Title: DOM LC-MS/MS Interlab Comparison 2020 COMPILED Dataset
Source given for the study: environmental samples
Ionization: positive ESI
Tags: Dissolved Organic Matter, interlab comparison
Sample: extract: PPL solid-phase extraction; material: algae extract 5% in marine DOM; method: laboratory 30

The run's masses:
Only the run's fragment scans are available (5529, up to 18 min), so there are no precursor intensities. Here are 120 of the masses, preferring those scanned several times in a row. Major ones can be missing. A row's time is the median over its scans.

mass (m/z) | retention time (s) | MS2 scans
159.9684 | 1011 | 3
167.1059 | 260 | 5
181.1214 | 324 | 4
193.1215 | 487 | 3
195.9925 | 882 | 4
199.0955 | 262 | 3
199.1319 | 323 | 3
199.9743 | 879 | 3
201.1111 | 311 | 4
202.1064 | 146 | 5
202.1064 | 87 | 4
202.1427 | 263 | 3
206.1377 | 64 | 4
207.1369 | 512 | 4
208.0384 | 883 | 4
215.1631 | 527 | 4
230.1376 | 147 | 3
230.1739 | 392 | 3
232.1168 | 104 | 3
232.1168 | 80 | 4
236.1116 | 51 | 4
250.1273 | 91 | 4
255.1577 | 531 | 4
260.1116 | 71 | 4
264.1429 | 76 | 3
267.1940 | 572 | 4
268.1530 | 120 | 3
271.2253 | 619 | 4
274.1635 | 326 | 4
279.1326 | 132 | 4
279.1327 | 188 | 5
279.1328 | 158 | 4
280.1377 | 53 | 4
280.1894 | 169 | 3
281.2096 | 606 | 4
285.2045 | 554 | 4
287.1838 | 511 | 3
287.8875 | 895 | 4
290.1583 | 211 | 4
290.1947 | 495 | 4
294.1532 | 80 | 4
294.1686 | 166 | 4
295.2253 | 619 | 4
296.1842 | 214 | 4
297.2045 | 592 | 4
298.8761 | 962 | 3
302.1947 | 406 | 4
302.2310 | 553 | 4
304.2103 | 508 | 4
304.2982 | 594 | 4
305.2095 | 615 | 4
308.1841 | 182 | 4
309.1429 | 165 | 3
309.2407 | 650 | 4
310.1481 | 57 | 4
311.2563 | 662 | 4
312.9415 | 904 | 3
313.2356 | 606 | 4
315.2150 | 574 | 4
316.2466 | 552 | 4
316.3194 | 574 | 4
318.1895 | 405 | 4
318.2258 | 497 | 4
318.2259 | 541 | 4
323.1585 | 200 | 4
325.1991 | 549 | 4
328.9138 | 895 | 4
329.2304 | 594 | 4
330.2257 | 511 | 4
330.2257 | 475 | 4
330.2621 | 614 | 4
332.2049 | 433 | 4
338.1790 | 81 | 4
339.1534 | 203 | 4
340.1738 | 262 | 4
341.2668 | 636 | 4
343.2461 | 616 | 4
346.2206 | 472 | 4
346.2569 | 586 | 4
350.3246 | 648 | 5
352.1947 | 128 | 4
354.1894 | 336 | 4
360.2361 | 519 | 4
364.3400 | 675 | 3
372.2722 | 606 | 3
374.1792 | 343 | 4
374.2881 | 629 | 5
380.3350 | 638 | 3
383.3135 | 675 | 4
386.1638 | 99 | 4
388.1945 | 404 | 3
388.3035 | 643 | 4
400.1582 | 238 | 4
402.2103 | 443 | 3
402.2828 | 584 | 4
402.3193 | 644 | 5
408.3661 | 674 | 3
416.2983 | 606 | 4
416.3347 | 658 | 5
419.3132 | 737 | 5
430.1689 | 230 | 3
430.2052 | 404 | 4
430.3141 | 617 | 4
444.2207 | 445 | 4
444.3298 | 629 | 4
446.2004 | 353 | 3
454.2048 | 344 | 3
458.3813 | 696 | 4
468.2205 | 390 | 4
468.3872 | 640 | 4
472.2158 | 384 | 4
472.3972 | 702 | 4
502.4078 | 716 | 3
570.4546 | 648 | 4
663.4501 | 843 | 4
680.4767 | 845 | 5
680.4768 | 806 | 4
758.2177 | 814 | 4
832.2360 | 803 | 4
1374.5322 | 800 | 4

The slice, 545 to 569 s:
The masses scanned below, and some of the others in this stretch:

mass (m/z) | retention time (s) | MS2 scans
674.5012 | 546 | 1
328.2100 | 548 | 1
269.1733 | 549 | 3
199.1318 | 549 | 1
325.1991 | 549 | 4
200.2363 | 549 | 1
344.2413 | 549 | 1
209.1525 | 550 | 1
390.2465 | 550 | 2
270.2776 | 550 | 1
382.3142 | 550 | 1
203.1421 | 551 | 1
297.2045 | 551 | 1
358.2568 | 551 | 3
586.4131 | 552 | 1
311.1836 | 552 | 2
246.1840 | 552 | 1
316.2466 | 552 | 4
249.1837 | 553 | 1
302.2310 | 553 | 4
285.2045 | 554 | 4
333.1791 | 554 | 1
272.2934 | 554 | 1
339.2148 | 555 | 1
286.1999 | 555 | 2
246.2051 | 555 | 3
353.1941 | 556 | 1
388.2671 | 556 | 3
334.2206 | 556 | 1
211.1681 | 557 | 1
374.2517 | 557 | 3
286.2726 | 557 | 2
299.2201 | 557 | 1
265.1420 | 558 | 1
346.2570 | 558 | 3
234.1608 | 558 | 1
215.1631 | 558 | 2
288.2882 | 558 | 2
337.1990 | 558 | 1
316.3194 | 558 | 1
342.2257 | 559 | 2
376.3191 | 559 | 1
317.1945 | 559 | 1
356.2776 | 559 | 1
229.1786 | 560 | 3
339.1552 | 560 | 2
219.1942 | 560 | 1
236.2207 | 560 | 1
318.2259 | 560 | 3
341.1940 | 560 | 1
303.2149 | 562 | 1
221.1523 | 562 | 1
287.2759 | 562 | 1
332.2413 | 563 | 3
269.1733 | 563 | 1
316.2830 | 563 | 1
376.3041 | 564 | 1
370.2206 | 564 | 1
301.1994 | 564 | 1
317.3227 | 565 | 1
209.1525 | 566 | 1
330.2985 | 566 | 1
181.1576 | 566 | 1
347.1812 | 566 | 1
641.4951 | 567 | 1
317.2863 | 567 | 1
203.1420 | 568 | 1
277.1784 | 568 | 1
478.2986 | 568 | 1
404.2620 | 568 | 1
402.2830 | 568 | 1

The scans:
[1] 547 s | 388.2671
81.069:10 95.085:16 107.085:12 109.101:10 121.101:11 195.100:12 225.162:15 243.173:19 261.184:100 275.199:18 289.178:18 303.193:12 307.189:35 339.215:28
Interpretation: Ion C20H38NO6+, likely [M+NH4]+ of C20H34O6; structure open.
Fragment ions: 339.215 C19H31O5+ | 307.189 C18H27O4+ | 303.193 C19H27O3+ | 289.178 C18H25O3+ | 275.199 C18H27O2+ | 261.184 C17H25O2+ | 243.173 C17H23O+ | 225.162 C17H21+ | 195.100 C11H15O3+ | 121.101 C9H13+ | 109.101 C8H13+ | 107.085 C8H11+ | 95.085 C7H11+ | 81.069 C6H9+

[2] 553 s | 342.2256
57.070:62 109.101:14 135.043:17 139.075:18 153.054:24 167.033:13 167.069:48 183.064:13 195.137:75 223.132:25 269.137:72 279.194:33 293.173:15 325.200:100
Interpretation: Ion C18H32NO5+, likely [M+NH4]+ of C18H28O5; structure open.
Fragment ions: 325.200 C18H29O5+ (NH3 lost) | 293.173 C17H25O4+ | 279.194 C17H27O3+ (CH5NO2 lost) | 269.137 C14H21O5+ (C4H11N lost) | 223.132 C13H19O3+ | 195.137 C12H19O2+ | 183.064 C9H11O4+ | 167.069 C9H11O3+ | 167.033 C8H7O4+ | 153.054 C8H9O3+ | 139.075 C8H11O2+ | 135.043 C8H7O2+ | 109.101 C8H13+ | 57.070 C4H9+

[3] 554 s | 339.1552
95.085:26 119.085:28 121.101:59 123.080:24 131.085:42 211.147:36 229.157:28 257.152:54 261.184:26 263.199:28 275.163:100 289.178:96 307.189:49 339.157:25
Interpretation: Ion C16H28KO5+, likely [M+K]+ of C16H28O5; structure open. This ion alone may not settle the call.
Fragment ions: 339.157 precursor | 229.157 C16H21O+ | 131.085 C10H11+ | 123.080 C8H11O+ | 121.101 C9H13+ | 119.085 C9H11+ | 95.085 C7H11+

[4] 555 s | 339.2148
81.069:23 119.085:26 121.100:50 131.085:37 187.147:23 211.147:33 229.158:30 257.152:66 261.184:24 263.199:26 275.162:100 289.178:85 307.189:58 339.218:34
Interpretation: Composition C19H31O5+; not identified further.
Fragment ions: 339.218 precursor | 307.189 C18H27O4+ (CH4O lost) | 289.178 C18H25O3+ | 275.162 C17H23O3+ | 263.199 C17H27O2+ (C2H4O3 lost) | 261.184 C17H25O2+ (C2H6O3 lost) | 257.152 C17H21O2+ | 229.158 C16H21O+ | 211.147 C16H19+ | 187.147 C14H19+ | 131.085 C10H11+ | 121.100 C9H13+ | 119.085 C9H11+ | 81.069 C6H9+

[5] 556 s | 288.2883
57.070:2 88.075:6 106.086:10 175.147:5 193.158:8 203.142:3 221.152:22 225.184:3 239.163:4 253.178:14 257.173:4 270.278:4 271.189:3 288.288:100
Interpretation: Composition C17H38NO2+; not identified further.

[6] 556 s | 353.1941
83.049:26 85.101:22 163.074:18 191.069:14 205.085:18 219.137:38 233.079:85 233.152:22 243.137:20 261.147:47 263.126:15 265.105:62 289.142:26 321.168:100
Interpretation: Ion C19H29O6+, likely [M+H]+ of C19H28O6; structure open.
Fragment ions: 321.168 C18H25O5+ (CH4O lost) | 289.142 C17H21O4+ | 265.105 C14H17O5+ (C5H12O lost) | 263.126 C15H19O4+ (C4H10O2 lost) | 261.147 C16H21O3+ (C3H8O3 lost) | 243.137 C16H19O2+ | 233.152 C15H21O2+ | 219.137 C14H19O2+ | 205.085 C12H13O3+ | 191.069 C11H11O3+ | 163.074 C10H11O2+ | 85.101 C6H13+ | 83.049 C5H7O+

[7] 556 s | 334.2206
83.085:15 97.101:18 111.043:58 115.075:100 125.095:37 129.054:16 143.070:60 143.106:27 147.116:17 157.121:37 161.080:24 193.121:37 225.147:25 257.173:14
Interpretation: Ion C16H32NO6+, likely [M+NH4]+ of C16H28O6; structure open. Likely class: Fatty Acyls.
Fragment ions: 257.173 C14H25O4+ (C2H7NO2 lost) | 225.147 C13H21O3+ | 161.080 C7H13O4+ | 157.121 C9H17O2+ | 147.116 C11H15+ | 143.106 C8H15O2+ | 143.070 C7H11O3+ | 129.054 C6H9O3+ | 125.095 C8H13O+ | 115.075 C6H11O2+ | 111.043 C6H7O2+ | 97.101 C7H13+ | 83.085 C6H11+

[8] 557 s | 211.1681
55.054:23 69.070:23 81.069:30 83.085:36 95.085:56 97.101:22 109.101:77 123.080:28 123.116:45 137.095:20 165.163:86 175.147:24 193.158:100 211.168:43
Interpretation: Level 3: related to the [M+H-H2O]+ ion of 2-(6-hydroxy-6-methyloctyl)-2H-furan-5-one, CCC(C)(O)CCCCCC1C=CC(=O)O1, with +H2 (+2.0157 Da). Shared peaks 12, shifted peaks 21. Ion formula C13H23O2+. Suggests two more hydrogens (a reduced form). The link is tentative.
Fragment ions: 211.168 precursor | 193.158 C13H21O+ (H2O lost) | 175.147 C13H19+ (2 H2O lost) | 165.163 C12H21+ (CH2O2 lost) | 137.095 C9H13O+ (C4H10O lost) | 123.116 C9H15+ (C4H8O2 lost) | 123.080 C8H11O+ (C5H12O lost) | 109.101 C8H13+ | 97.101 C7H13+ | 95.085 C7H11+ | 83.085 C6H11+ | 81.069 C6H9+ | 69.070 C5H9+ | 55.054 C4H7+

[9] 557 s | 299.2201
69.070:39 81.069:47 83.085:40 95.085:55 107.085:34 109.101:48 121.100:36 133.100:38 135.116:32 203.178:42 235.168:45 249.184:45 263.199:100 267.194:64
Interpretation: Tentatively the lipid FA 16:2;O2 methyl ester (C17H30O4, [M+H]+).
Fragment ions: 267.194 C16H27O3+ (CH4O lost) | 263.199 C17H27O2+ (2 H2O lost) | 249.184 C16H25O2+ | 235.168 C15H23O2+ | 203.178 C15H23+ | 135.116 C10H15+ | 133.100 C10H13+ | 121.100 C9H13+ | 109.101 C8H13+ | 107.085 C8H11+ | 95.085 C7H11+ | 83.085 C6H11+ | 81.069 C6H9+ | 69.070 C5H9+

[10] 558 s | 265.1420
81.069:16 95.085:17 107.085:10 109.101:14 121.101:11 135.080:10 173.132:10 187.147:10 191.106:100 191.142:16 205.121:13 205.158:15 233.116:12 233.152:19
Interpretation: Composition C15H21O4+; not identified further.
Fragment ions: 233.116 C14H17O3+ (CH4O lost) | 205.121 C13H17O2+ (C2H4O2 lost) | 191.142 C13H19O+ (C2H2O3 lost) | 191.106 C12H15O2+ (C3H6O2 lost) | 187.147 C14H19+ (CH2O4 lost) | 173.132 C13H17+ (C2H4O4 lost) | 135.080 C9H11O+ | 121.101 C9H13+ | 109.101 C8H13+ | 107.085 C8H11+ | 95.085 C7H11+ | 81.069 C6H9+

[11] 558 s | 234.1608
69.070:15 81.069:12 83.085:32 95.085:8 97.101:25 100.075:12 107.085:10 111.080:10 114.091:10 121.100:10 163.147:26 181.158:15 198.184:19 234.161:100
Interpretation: [M+H]+ of C12H24ClNO; a weak lead is 12-chlorododecanamide, NC(=O)CCCCCCCCCCCCl or something close to it.
Fragment ions: 234.161 precursor | 198.184 C12H24NO+ (HCl lost) | 121.100 C9H13+ | 114.091 C6H12NO+ | 111.080 C7H11O+ | 107.085 C8H11+ | 100.075 C5H10NO+ | 97.101 C7H13+ | 95.085 C7H11+ | 83.085 C6H11+ | 81.069 C6H9+ | 69.070 C5H9+

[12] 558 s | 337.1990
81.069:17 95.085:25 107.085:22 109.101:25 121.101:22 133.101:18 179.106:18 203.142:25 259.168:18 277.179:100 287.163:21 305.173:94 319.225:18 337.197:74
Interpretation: Neutral losses: CH4O to 305.173, C2H4O2 to 277.179. Ranked ion formulas (unconfirmed): C19H29O5+, score 0.85. Assuming C19H29O5+: peaks explained: 305.173 C18H25O4+, 287.163 C18H23O3+, 277.179 C17H25O3+, 259.168 C17H23O2+, 203.142 C14H19O+, 179.106 C11H15O2+, 133.101 C10H13+, 121.101 C9H13+, 109.101 C8H13+, 107.085 C8H11+, 95.085 C7H11+, 81.069 C6H9+. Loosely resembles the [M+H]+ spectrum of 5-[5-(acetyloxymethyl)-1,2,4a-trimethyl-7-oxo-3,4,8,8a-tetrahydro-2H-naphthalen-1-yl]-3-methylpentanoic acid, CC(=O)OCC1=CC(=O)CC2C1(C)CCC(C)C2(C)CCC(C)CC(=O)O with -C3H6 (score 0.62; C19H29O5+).

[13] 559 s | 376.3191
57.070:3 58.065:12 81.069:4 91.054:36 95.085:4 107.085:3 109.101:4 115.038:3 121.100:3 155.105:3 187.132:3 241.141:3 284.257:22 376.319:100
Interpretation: Ion C24H42NO2+, likely [M]+ of C24H42NO2; structure open.
Fragment ions: 376.319 precursor | 284.257 C17H34NO2+ (C7H8 lost) | 155.105 C9H15O2+ | 121.100 C9H13+ | 109.101 C8H13+ | 107.085 C8H11+ | 95.085 C7H11+ | 91.054 C7H7+ | 81.069 C6H9+ | 58.065 C3H8N+ | 57.070 C4H9+

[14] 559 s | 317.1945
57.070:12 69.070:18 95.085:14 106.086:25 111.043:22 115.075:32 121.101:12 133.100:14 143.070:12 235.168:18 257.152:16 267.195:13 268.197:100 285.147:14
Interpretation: Ion C16H29O6+, likely [M+H]+ of C16H28O6; structure open.
Fragment ions: 235.168 C15H23O2+ | 143.070 C7H11O3+ | 133.100 C10H13+ | 121.101 C9H13+ | 115.075 C6H11O2+ | 111.043 C6H7O2+ | 95.085 C7H11+ | 69.070 C5H9+ | 57.070 C4H9+

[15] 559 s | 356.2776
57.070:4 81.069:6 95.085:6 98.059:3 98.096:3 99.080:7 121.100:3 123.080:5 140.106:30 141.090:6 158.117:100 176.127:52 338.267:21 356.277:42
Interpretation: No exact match. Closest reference: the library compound, CC(C)CC1NC(=O)CCCCCCCC(C)OC(=O)CC1O ([M+H]+ 328.2482), shifted by +28.0313 (+C2H4). (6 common, 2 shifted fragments) That gives C20H37NO4 ([M+H]+). The scaffold is a hypothesis.
Fragment ions: 356.277 precursor | 338.267 C20H36NO3+ (H2O lost) | 176.127 C8H18NO3+ | 158.117 C8H16NO2+ | 140.106 C8H14NO+ | 123.080 C8H11O+

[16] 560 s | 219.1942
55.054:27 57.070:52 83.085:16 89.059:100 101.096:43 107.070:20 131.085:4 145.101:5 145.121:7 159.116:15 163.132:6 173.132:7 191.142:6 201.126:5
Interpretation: Composition C12H27O3+; not identified further. Likely class: Organooxygen compounds.
Fragment ions: 163.132 C8H19O3+ (C4H8 lost) | 145.121 C8H17O2+ (C4H10O lost) | 107.070 C4H11O3+ | 101.096 C6H13O+ | 83.085 C6H11+ | 57.070 C4H9+ | 55.054 C4H7+

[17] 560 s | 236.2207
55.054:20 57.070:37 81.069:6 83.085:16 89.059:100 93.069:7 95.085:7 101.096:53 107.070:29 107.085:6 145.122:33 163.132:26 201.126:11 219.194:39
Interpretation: Likely 1-[2-(2-butoxyethoxy)ethoxy]butane, CCCCOCCOCCOCCCC (C12H26O3, [M+NH4]+). Likely class: Organooxygen compounds.
Chance of each structure for C12H26O3 [M+NH4]+: 0.75 1-[2-(2-butoxyethoxy)ethoxy]butane, CCCCOCCOCCOCCCC | 0.25 not listed
Fragment ions: 219.194 C12H27O3+ (NH3 lost) | 163.132 C8H19O3+ (piece *OCCOCCOCCCC) | 107.085 C8H11+ | 107.070 C4H11O3+ | 101.096 C6H13O+ (piece *CCOCCCC) | 95.085 C7H11+ | 93.069 C7H9+ | 83.085 C6H11+ | 81.069 C6H9+ | 57.070 C4H9+ (piece *CCCC) | 55.054 C4H7+

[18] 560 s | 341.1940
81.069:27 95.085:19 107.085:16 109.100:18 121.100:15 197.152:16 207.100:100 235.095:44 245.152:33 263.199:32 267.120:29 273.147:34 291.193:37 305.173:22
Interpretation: Ion C18H29O6+, likely [M+H]+ of C18H28O6; structure open.
Fragment ions: 305.173 C18H25O4+ (2 H2O lost) | 273.147 C17H21O3+ | 263.199 C17H27O2+ (CH2O4 lost) | 245.152 C16H21O2+ | 207.100 C12H15O3+ | 197.152 C12H21O2+ | 121.100 C9H13+ | 109.100 C8H13+ | 107.085 C8H11+ | 95.085 C7H11+ | 81.069 C6H9+

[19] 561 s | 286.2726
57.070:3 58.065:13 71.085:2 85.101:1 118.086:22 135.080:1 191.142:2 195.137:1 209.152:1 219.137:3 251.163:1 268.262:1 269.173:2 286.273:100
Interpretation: Composition C17H36NO2+; not identified further.
Chance of each structure for C17H36NO2 [M]+: 0.37 2-carboxyethyl-dodecyl-dimethylazanium, CCCCCCCCCCCC[N+](C)(C)CCC(=O)O | 0.63 not listed
Fragment ions: 286.273 precursor | 268.262 C17H34NO+ (H2O lost) | 118.086 C5H12NO2+ | 85.101 C6H13+ | 71.085 C5H11+ | 58.065 C3H8N+ | 57.070 C4H9+

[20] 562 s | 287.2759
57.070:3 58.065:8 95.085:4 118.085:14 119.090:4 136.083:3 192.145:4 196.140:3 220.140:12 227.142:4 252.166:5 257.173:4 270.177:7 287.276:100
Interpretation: Ion formula probably C17H36NO2+. The selected precursor is its M+1 isotope peak.

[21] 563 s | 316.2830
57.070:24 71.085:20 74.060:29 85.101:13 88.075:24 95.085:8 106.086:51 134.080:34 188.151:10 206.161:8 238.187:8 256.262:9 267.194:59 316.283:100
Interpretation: Composition C18H38NO3+; not identified further.
Fragment ions: 316.283 precursor | 256.262 C16H34NO+ (C2H4O2 lost) | 95.085 C7H11+ | 85.101 C6H13+ | 71.085 C5H11+ | 57.070 C4H9+

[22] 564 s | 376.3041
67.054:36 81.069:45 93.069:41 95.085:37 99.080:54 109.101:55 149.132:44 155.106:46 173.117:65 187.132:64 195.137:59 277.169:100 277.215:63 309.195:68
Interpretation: Ion C20H42NO5+, likely [M+NH4]+ of C20H38O5; structure open. Likely class: Fatty Acyls.
Fragment ions: 277.215 C18H29O2+ | 195.137 C12H19O2+ | 187.132 C10H19O3+ | 173.117 C9H17O3+ | 155.106 C9H15O2+ | 149.132 C11H17+ | 109.101 C8H13+ | 99.080 C6H11O+ | 95.085 C7H11+ | 93.069 C7H9+ | 81.069 C6H9+ | 67.054 C5H7+

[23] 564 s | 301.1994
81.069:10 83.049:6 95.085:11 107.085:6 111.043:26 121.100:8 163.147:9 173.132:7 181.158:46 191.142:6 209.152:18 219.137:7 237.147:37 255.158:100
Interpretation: Comes out with scan 3, and the two masses fit one molecule, C16H28O5, as [M+K]+ there and [M+H]+ here. The ion is then C16H29O5+.
Fragment ions: 255.158 C14H23O4+ (C2H6O lost) | 237.147 C14H21O3+ | 219.137 C14H19O2+ | 209.152 C13H21O2+ (C3H8O3 lost) | 191.142 C13H19O+ | 181.158 C12H21O+ | 173.132 C13H17+ | 163.147 C12H19+ | 121.100 C9H13+ | 111.043 C6H7O2+ | 107.085 C8H11+ | 95.085 C7H11+ | 83.049 C5H7O+ | 81.069 C6H9+

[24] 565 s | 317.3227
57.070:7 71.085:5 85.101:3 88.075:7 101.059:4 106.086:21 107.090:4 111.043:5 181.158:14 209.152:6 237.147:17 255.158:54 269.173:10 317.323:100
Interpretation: Ion formula probably C19H42NO2+. The selected precursor is its M+1 isotope peak.

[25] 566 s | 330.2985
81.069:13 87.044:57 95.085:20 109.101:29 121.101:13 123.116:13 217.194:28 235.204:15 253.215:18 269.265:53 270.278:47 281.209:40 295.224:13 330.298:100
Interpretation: Ion formula probably C19H40NO3+.
Fragment ions: 330.298 precursor | 270.278 C17H36NO+ (C2H4O2 lost) | 253.215 C16H29O2+ | 235.204 C16H27O+ | 217.194 C16H25+ | 123.116 C9H15+ | 121.101 C9H13+ | 109.101 C8H13+ | 95.085 C7H11+ | 87.044 C4H7O2+ | 81.069 C6H9+

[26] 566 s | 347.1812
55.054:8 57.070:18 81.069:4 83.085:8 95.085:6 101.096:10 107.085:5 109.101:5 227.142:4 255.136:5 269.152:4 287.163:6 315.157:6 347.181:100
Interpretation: Ion formula probably C18H28NaO5+.
Fragment ions: 347.181 precursor | 287.163 C18H23O3+ | 269.152 C18H21O2+ | 255.136 C17H19O2+ | 227.142 C16H19O+ | 109.101 C8H13+ | 107.085 C8H11+ | 101.096 C6H13O+ | 95.085 C7H11+ | 83.085 C6H11+ | 81.069 C6H9+ | 57.070 C4H9+ | 55.054 C4H7+

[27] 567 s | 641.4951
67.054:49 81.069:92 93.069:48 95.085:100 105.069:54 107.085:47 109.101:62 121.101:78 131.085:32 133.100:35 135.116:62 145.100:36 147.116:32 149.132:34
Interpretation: Ion C37H69O8+, likely [M+H]+ of C37H68O8; structure open.
Fragment ions: 149.132 C11H17+ | 147.116 C11H15+ | 145.100 C11H13+ | 135.116 C10H15+ | 133.100 C10H13+ | 131.085 C10H11+ | 121.101 C9H13+ | 109.101 C8H13+ | 107.085 C8H11+ | 105.069 C8H9+ | 95.085 C7H11+ | 93.069 C7H9+ | 81.069 C6H9+ | 67.054 C5H7+

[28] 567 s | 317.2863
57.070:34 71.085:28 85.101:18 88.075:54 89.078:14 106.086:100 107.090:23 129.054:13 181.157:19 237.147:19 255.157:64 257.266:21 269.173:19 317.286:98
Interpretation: Ion formula probably C18H38NO3+. The selected precursor is its M+1 isotope peak.

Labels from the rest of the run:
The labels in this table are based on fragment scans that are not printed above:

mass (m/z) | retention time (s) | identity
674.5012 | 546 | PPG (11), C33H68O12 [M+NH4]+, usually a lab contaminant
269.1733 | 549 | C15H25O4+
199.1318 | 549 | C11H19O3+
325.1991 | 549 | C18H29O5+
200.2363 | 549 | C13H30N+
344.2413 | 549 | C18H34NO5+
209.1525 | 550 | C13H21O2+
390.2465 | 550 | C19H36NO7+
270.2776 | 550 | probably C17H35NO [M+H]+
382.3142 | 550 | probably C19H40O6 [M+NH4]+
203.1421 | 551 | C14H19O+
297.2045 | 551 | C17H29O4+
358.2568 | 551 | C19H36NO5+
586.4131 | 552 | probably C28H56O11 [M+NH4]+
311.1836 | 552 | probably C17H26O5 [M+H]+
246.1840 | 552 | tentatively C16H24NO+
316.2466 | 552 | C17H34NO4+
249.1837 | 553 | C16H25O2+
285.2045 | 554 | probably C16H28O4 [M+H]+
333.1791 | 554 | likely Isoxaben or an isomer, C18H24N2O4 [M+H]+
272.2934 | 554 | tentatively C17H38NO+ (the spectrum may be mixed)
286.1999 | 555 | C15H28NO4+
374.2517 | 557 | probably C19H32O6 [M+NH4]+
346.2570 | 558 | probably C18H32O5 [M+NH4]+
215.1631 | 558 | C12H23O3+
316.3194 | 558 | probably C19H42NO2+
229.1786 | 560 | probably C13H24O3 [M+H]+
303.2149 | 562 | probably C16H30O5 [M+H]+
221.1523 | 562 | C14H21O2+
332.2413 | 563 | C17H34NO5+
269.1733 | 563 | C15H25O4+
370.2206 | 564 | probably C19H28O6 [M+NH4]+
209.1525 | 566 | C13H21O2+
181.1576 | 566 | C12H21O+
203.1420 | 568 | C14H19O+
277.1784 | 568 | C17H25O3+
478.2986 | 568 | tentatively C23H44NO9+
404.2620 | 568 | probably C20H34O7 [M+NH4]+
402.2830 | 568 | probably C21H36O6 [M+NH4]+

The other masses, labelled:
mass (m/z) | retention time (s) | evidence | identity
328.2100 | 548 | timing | probably [M+NH4]+ of the molecule that gives 311.1836 (C17H26O5)
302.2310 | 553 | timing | probably [M+NH4]+ of the molecule that gives 285.2045 (C16H28O4)
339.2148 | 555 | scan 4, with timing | probably [M+H-H2O]+ of the molecule that gives 374.2517 (C19H32O6)
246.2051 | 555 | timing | probably [M+NH4]+ of the molecule that gives 229.1786 (C13H24O3)
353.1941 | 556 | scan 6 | probably C19H28O6 [M+H]+
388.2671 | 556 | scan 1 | probably C20H34O6 [M+NH4]+
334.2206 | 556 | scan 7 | probably C16H28O6 [M+NH4]+
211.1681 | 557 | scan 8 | C13H23O2+
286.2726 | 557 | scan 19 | C17H36NO2+
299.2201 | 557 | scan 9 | tentatively FA 16:2;O2 methyl ester, C17H30O4 [M+H]+
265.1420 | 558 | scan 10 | C15H21O4+
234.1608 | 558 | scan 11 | tentatively 12-chlorododecanamide or an isomer, C12H24ClNO [M+H]+
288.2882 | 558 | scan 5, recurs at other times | probably C17H38NO2+ (perhaps background, or a peak's tail)
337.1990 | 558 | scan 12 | not assigned
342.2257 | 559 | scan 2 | probably C18H28O5 [M+NH4]+
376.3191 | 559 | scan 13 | probably C24H42NO2 [M]+
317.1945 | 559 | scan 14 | probably C16H28O6 [M+H]+
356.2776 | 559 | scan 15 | probably C20H37NO4 [M+H]+
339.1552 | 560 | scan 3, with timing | probably [M+K]+ of the molecule that gives 301.1994 (C16H28O5)
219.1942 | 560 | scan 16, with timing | probably [M+H]+ of the molecule that gives 236.2207 (likely 1-[2-(2-butoxyethoxy)ethoxy]butane), usually a lab contaminant
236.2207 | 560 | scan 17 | likely 1-[2-(2-butoxyethoxy)ethoxy]butane, C12H26O3 [M+NH4]+, usually a lab contaminant
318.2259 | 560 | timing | probably [M+NH4]+ of the molecule that gives 301.1994 (C16H28O5)
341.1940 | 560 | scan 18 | probably C18H28O6 [M+H]+
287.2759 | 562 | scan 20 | perhaps an isotope peak of C17H36NO2+
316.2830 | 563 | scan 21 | C18H38NO3+
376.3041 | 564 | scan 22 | probably C20H38O5 [M+NH4]+
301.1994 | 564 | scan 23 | probably C16H28O5 [M+H]+
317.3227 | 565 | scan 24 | perhaps an isotope peak of C19H42NO2+
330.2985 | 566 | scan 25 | tentatively C19H40NO3+
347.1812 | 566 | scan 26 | tentatively C18H28NaO5+
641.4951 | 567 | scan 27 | probably C37H68O8 [M+H]+
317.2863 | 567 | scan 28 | perhaps an isotope peak of C18H38NO3+

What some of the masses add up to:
- At 552 s, 2 masses probably come from one molecule, C17H26O5: 311.1836 [M+H]+ and 328.2100 [M+NH4]+.
- At 554 s, 2 masses probably come from one molecule, C16H28O4: 285.2045 [M+H]+ and 302.2310 [M+NH4]+.
- At 557 s, 2 masses probably come from one molecule, C19H32O6: 374.2517 [M+NH4]+ and 339.2148 [M+H-H2O]+.
- At 560 s, 2 masses probably come from one molecule, C13H24O3: 229.1786 [M+H]+ and 246.2051 [M+NH4]+.
- At 560 s, 2 masses probably come from one molecule, likely 1-[2-(2-butoxyethoxy)ethoxy]butane (C12H26O3), usually a lab contaminant: 236.2207 [M+NH4]+ and 219.1942 [M+H]+.
- At 564 s, 3 masses probably come from one molecule, C16H28O5: 301.1994 [M+H]+, 318.2259 [M+NH4]+ and 339.1552 [M+K]+.